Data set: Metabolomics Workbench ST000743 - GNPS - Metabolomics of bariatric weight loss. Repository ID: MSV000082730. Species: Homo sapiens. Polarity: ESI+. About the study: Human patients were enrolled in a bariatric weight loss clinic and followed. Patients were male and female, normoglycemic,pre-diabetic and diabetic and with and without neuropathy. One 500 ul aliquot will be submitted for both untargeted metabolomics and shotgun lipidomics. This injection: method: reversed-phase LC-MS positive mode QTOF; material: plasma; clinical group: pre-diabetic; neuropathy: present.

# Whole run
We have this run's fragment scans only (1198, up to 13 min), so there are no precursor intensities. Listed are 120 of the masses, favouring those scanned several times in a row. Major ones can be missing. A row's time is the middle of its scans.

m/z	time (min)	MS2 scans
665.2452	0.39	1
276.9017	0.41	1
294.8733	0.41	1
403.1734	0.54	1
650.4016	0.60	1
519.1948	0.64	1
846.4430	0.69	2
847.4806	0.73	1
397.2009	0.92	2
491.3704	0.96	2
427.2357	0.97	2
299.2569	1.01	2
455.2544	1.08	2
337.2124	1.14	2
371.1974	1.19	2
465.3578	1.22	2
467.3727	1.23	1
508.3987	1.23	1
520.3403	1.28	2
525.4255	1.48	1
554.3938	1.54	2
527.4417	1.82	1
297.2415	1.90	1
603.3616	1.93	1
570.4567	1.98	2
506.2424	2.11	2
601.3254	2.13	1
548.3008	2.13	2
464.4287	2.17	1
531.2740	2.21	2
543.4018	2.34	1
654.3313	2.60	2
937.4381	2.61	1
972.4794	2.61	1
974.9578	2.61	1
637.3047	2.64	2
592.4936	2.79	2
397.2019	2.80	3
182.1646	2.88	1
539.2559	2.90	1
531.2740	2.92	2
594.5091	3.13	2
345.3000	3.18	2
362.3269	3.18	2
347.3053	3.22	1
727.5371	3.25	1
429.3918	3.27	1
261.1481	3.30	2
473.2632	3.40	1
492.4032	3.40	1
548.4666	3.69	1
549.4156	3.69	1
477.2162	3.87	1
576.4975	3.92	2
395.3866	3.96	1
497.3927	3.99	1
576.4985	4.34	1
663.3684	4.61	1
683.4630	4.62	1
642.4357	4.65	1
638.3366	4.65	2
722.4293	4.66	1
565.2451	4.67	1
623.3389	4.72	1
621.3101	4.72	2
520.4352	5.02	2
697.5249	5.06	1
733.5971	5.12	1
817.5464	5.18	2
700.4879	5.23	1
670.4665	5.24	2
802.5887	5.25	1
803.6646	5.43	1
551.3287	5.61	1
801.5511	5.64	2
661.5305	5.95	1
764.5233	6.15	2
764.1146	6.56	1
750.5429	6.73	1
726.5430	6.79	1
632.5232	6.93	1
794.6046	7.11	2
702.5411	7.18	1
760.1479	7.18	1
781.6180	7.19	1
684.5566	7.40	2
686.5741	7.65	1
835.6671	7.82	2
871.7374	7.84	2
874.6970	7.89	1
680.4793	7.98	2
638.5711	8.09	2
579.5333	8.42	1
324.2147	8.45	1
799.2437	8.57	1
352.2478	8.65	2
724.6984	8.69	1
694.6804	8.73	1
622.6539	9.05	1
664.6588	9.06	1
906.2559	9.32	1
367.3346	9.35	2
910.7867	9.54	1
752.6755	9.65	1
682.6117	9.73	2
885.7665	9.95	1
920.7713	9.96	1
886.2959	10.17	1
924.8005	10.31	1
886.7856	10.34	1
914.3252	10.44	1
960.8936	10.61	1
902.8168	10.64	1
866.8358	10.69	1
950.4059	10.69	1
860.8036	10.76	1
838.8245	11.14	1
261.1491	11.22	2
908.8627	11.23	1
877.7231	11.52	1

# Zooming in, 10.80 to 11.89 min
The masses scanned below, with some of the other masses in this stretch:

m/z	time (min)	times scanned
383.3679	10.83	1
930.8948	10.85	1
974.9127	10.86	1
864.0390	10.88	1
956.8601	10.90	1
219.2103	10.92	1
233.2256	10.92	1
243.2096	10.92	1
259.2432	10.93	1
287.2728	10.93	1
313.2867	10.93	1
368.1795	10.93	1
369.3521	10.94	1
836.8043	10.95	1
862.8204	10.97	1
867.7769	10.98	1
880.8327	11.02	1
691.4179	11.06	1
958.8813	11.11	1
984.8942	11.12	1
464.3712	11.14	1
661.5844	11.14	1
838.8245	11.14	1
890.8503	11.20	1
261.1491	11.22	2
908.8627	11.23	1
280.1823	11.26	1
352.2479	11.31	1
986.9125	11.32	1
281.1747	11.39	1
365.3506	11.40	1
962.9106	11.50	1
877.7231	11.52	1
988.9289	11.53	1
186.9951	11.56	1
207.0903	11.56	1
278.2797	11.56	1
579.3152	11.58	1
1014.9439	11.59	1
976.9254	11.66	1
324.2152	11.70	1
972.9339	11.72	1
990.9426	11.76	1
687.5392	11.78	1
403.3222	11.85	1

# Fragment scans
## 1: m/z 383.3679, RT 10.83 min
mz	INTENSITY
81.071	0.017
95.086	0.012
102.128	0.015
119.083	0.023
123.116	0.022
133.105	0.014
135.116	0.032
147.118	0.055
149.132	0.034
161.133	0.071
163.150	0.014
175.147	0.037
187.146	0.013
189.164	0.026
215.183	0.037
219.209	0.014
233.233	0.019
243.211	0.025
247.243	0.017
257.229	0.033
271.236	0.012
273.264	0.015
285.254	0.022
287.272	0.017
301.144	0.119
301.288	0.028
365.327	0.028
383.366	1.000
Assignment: By mass alone: 161.133 C12H17+, 149.132 C11H17+, 102.128 C6H16N+, 95.086 C7H11+, 81.071 C6H9+.

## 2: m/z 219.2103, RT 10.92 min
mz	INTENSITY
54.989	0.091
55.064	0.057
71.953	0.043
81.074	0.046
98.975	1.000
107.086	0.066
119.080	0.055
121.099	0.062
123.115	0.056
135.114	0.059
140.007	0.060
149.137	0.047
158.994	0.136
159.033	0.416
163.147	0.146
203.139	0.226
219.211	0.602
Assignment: Ion formula probably C16H27+. A better scan would help confirm this. Some main peaks are unassigned, so the spectrum may be mixed.

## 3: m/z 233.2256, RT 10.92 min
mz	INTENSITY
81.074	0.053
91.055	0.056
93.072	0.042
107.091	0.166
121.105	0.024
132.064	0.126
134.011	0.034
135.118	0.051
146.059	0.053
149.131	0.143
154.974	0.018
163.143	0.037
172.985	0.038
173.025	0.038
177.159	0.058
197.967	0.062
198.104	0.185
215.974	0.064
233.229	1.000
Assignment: By mass alone: 91.055 C7H7+. Possible markers: 91.055 (benzyl or tropylium).

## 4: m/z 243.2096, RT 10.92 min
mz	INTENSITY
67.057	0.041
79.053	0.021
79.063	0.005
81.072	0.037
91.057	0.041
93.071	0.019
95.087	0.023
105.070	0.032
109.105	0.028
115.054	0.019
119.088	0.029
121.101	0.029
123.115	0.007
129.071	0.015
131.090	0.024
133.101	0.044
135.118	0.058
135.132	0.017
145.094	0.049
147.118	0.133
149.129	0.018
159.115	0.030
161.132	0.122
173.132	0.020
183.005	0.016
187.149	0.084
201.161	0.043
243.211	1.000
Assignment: Ion formula probably C18H27+. The call may need more than this one scan.

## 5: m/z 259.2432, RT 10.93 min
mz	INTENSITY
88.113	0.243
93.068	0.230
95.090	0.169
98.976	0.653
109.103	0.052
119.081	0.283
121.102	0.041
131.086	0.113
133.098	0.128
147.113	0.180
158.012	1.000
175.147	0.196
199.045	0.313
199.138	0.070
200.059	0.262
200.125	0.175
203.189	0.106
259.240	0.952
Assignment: By mass alone: 131.086 C10H11+.

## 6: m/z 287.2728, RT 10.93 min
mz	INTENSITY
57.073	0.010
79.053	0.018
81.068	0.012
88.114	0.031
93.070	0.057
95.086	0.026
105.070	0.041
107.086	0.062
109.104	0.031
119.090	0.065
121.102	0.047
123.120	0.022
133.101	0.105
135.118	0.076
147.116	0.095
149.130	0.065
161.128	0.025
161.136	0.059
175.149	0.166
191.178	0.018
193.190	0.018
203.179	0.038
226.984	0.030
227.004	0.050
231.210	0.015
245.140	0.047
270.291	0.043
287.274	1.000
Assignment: Ion formula probably C21H35+.

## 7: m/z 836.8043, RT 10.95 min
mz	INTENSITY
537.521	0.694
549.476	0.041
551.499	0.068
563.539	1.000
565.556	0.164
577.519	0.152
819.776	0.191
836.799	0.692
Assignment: Losses from the precursor: NH3 to 819.776. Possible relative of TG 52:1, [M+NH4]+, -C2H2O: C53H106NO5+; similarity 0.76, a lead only.

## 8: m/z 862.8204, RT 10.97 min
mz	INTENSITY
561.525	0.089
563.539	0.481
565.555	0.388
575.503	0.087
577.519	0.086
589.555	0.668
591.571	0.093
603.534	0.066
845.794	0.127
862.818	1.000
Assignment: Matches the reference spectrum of TG O-52:2: C55H104O5, ion [M+NH4]+. Belongs to ether triacylglycerol.
Peak formulas, by exact mass:
862.818 precursor
845.794 C55H105O5+
589.555 C39H73O3+
565.555 C37H73O3+
563.539 C37H71O3+
561.525 C37H69O3+

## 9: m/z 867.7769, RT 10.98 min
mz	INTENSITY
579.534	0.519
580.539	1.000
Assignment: Appears at about the same time as scan 8, and together they fit one molecule, C55H104O5, as [M+NH4]+ there and [M+Na]+ here. So this ion is probably C55H104NaO5+.

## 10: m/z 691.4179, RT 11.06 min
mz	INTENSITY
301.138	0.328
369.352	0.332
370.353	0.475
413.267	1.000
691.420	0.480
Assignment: Ion formula probably C40H60NaO8+. (p = 0.68).
Peak formulas, by exact mass:
691.420 precursor
369.352 C27H45+

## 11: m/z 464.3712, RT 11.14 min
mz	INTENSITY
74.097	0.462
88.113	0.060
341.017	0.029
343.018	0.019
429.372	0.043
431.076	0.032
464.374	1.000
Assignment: Ion formula probably C28H50NO4+. (p = 0.76). Likely class: Steroids and steroid derivatives.
Peak formulas, by exact mass:
464.374 precursor
74.097 C4H12N+

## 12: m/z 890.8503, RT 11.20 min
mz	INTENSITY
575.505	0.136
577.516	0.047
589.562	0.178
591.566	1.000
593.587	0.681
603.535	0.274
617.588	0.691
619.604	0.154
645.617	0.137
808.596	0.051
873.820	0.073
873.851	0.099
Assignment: Composition C57H112NO5+; not identified further. A better scan would help confirm this. (p = 0.90).
Peak formulas, by exact mass:
645.617 C43H81O3+
619.604 C41H79O3+
617.588 C41H77O3+
593.587 C39H77O3+
577.516 C37H69O4+

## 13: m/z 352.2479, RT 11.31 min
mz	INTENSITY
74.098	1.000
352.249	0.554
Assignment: Composition C20H34NO4+; not identified further. A better scan would help confirm this.

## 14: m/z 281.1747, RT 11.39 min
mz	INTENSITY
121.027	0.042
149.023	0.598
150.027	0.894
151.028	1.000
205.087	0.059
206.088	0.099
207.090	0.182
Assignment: Ion formula probably C16H25O4+. The call may need more than this one scan. Some main peaks are unassigned, so the spectrum may be mixed.

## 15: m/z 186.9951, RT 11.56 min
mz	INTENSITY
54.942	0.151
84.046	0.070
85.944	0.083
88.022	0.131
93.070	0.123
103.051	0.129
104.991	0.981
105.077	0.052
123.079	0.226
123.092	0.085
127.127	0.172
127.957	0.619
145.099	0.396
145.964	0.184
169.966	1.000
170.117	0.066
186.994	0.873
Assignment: Unknown.

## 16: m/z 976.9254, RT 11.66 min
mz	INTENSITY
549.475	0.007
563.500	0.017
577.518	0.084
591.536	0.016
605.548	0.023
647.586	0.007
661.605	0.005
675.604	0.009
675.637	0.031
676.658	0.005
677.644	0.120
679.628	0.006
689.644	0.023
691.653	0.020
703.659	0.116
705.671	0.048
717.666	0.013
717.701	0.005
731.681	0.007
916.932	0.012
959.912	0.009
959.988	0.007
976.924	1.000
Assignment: Level 3: TG 59:1 | C62H118O6 | [M+NH4]+. Only the total of carbons and double bonds is known.
Peak formulas, by exact mass:
976.924 precursor
717.666 C46H87NO4+•
703.659 C46H87O4+
689.644 C45H85O4+
677.644 C44H85O4+
676.658 C44H86NO3+
605.548 C39H73O4+
591.536 C38H71O4+
577.518 C37H69O4+
563.500 C36H67O4+

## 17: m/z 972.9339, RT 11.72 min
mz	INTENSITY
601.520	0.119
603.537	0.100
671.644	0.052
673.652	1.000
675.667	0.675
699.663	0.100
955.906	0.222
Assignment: Ion formula probably C63H122NO5+. Another ion of the same compound would help confirm this. (p = 0.87).
Peak formulas, by exact mass:
955.906 C63H119O5+
699.663 C47H87O3+
675.667 C45H87O3+
673.652 C45H85O3+
603.537 C39H71O4+

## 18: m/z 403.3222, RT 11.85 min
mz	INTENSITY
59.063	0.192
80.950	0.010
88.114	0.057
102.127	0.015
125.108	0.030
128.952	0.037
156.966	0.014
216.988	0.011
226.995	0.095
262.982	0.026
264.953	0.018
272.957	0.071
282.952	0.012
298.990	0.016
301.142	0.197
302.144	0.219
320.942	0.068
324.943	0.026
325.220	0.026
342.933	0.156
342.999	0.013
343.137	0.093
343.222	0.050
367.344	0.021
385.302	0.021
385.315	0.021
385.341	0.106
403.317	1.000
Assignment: By mass alone: 125.108 C7H13N2+, 102.127 C6H16N+.

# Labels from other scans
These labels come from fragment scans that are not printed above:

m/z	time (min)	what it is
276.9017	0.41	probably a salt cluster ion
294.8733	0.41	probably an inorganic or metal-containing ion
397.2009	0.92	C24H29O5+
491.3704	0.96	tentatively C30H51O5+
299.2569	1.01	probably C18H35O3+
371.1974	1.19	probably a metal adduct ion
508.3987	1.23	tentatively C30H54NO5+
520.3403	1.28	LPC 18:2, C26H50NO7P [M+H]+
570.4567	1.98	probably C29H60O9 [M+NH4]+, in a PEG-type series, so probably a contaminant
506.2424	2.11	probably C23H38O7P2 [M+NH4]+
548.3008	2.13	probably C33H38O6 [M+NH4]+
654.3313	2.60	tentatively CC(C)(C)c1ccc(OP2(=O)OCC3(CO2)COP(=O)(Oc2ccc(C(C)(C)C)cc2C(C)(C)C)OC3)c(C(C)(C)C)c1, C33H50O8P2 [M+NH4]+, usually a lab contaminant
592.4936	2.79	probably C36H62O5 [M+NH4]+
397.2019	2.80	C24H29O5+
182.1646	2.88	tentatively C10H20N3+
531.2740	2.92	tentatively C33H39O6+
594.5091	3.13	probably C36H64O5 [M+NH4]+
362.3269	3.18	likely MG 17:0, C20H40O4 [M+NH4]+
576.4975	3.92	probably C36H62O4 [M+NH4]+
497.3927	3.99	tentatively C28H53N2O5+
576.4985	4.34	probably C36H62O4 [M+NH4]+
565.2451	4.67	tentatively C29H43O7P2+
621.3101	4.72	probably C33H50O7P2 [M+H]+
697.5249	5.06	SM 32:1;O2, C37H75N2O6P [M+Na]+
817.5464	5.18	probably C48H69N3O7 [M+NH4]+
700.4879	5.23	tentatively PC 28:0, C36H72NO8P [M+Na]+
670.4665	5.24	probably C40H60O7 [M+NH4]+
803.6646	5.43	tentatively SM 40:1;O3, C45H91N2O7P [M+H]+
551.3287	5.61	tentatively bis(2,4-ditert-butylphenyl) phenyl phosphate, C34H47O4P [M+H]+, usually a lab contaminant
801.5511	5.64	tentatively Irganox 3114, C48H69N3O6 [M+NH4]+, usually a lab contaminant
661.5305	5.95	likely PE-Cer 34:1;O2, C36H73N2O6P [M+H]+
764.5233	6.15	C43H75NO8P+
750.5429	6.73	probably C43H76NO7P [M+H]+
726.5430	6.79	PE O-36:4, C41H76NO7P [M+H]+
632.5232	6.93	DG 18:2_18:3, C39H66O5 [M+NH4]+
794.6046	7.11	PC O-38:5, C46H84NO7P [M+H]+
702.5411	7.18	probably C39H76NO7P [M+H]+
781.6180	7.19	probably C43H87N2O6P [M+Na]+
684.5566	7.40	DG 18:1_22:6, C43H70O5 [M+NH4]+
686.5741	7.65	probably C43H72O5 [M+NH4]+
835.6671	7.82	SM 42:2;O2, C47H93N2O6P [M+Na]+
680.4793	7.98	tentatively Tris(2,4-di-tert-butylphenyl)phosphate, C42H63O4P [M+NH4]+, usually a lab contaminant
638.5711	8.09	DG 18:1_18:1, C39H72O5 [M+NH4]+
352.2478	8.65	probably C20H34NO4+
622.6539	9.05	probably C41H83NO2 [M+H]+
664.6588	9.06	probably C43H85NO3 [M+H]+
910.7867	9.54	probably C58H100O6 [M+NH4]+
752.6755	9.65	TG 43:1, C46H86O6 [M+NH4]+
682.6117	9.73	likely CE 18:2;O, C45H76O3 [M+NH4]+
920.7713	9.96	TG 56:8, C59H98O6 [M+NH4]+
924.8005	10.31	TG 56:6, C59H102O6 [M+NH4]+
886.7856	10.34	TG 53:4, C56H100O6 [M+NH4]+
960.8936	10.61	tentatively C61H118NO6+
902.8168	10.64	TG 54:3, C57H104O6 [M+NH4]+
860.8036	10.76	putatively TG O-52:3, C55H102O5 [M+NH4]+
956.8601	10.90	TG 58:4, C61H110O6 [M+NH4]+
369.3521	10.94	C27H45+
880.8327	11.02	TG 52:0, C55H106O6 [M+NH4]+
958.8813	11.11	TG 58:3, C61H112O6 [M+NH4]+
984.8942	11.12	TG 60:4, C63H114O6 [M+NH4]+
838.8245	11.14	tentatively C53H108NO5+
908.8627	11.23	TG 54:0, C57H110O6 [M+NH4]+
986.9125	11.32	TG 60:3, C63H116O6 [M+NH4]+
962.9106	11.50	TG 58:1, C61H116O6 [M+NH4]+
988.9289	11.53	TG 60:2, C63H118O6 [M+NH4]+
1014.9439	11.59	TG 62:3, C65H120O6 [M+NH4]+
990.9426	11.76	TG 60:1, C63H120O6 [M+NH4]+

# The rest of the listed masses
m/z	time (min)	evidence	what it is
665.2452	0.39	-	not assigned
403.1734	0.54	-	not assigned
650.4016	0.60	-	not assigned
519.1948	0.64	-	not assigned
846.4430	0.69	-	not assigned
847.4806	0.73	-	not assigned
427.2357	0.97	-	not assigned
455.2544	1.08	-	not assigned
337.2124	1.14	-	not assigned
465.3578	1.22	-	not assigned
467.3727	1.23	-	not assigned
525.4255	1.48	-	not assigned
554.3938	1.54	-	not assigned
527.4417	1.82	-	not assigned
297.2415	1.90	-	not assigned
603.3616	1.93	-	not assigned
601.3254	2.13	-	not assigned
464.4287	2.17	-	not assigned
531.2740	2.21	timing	probably [M+H]+ of the molecule that gives 548.3008 (C33H38O6)
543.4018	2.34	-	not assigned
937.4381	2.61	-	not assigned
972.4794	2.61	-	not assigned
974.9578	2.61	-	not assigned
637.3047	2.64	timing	probably [M+H]+ of the molecule that gives 654.3313 (C33H50O8P2), usually a lab contaminant
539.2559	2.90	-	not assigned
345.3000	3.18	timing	probably [M+H]+ of the molecule that gives 362.3269 (likely MG 17:0)
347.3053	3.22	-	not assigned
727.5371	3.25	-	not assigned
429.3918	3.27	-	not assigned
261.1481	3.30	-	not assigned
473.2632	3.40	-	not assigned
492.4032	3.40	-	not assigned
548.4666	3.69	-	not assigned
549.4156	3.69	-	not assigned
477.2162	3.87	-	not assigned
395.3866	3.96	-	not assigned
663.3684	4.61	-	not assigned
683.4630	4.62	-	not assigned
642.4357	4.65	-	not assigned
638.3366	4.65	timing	probably [M+NH4]+ of the molecule that gives 621.3101 (C33H50O7P2)
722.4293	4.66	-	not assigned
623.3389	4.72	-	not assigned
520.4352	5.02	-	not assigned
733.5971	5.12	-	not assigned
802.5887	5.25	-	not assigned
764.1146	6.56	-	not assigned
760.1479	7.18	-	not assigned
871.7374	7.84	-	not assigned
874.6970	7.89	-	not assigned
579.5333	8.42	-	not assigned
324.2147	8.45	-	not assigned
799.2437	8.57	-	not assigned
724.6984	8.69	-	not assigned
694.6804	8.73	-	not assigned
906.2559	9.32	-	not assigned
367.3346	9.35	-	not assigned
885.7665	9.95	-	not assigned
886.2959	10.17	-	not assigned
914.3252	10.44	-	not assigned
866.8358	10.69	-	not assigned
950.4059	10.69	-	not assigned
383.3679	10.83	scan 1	not assigned
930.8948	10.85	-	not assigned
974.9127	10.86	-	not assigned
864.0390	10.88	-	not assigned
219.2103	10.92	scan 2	tentatively C16H27+ (the spectrum may be mixed)
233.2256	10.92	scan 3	not assigned
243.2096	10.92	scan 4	tentatively C18H27+
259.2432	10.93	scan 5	not assigned
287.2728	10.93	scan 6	tentatively C21H35+
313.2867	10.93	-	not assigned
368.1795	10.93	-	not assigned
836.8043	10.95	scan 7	not assigned
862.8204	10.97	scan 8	putatively TG O-52:2, C55H104O5 [M+NH4]+
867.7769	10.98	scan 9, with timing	probably [M+Na]+ of the molecule that gives 862.8204 (putatively TG O-52:2)
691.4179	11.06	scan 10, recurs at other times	tentatively C40H60NaO8+ (perhaps background, or a peak's tail)
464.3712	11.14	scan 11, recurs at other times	tentatively C28H50NO4+ (perhaps background, or a peak's tail)
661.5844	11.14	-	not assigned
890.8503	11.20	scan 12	probably C57H112NO5+
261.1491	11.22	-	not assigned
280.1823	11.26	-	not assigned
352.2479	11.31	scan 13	probably C20H34NO4+
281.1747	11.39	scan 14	tentatively C16H25O4+ (the spectrum may be mixed)
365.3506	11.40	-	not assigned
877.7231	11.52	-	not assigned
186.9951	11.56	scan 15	not assigned
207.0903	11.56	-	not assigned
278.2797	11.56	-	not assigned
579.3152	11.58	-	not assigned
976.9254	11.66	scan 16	TG 59:1, C62H118O6 [M+NH4]+
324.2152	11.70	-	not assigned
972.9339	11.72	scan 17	tentatively C63H122NO5+
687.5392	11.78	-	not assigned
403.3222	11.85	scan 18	not assigned

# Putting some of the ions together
- At 2.13 min, 2 masses probably come from one molecule, C33H38O6: 548.3008 [M+NH4]+ and 531.2740 [M+H]+.
- At 2.60 min, 2 masses probably come from one molecule, tentatively CC(C)(C)c1ccc(OP2(=O)OCC3(CO2)COP(=O)(Oc2ccc(C(C)(C)C)cc2C(C)(C)C)OC3)c(C(C)(C)C)c1 (C33H50O8P2), usually a lab contaminant: 654.3313 [M+NH4]+ and 637.3047 [M+H]+.
- At 3.18 min, 2 masses probably come from one molecule, likely MG 17:0 (C20H40O4): 362.3269 [M+NH4]+ and 345.3000 [M+H]+.
- At 4.72 min, 2 masses probably come from one molecule, C33H50O7P2: 621.3101 [M+H]+ and 638.3366 [M+NH4]+.
- At 10.97 min, 2 masses probably come from one molecule, putatively TG O-52:2 (C55H104O5): 862.8204 [M+NH4]+ and 867.7769 [M+Na]+.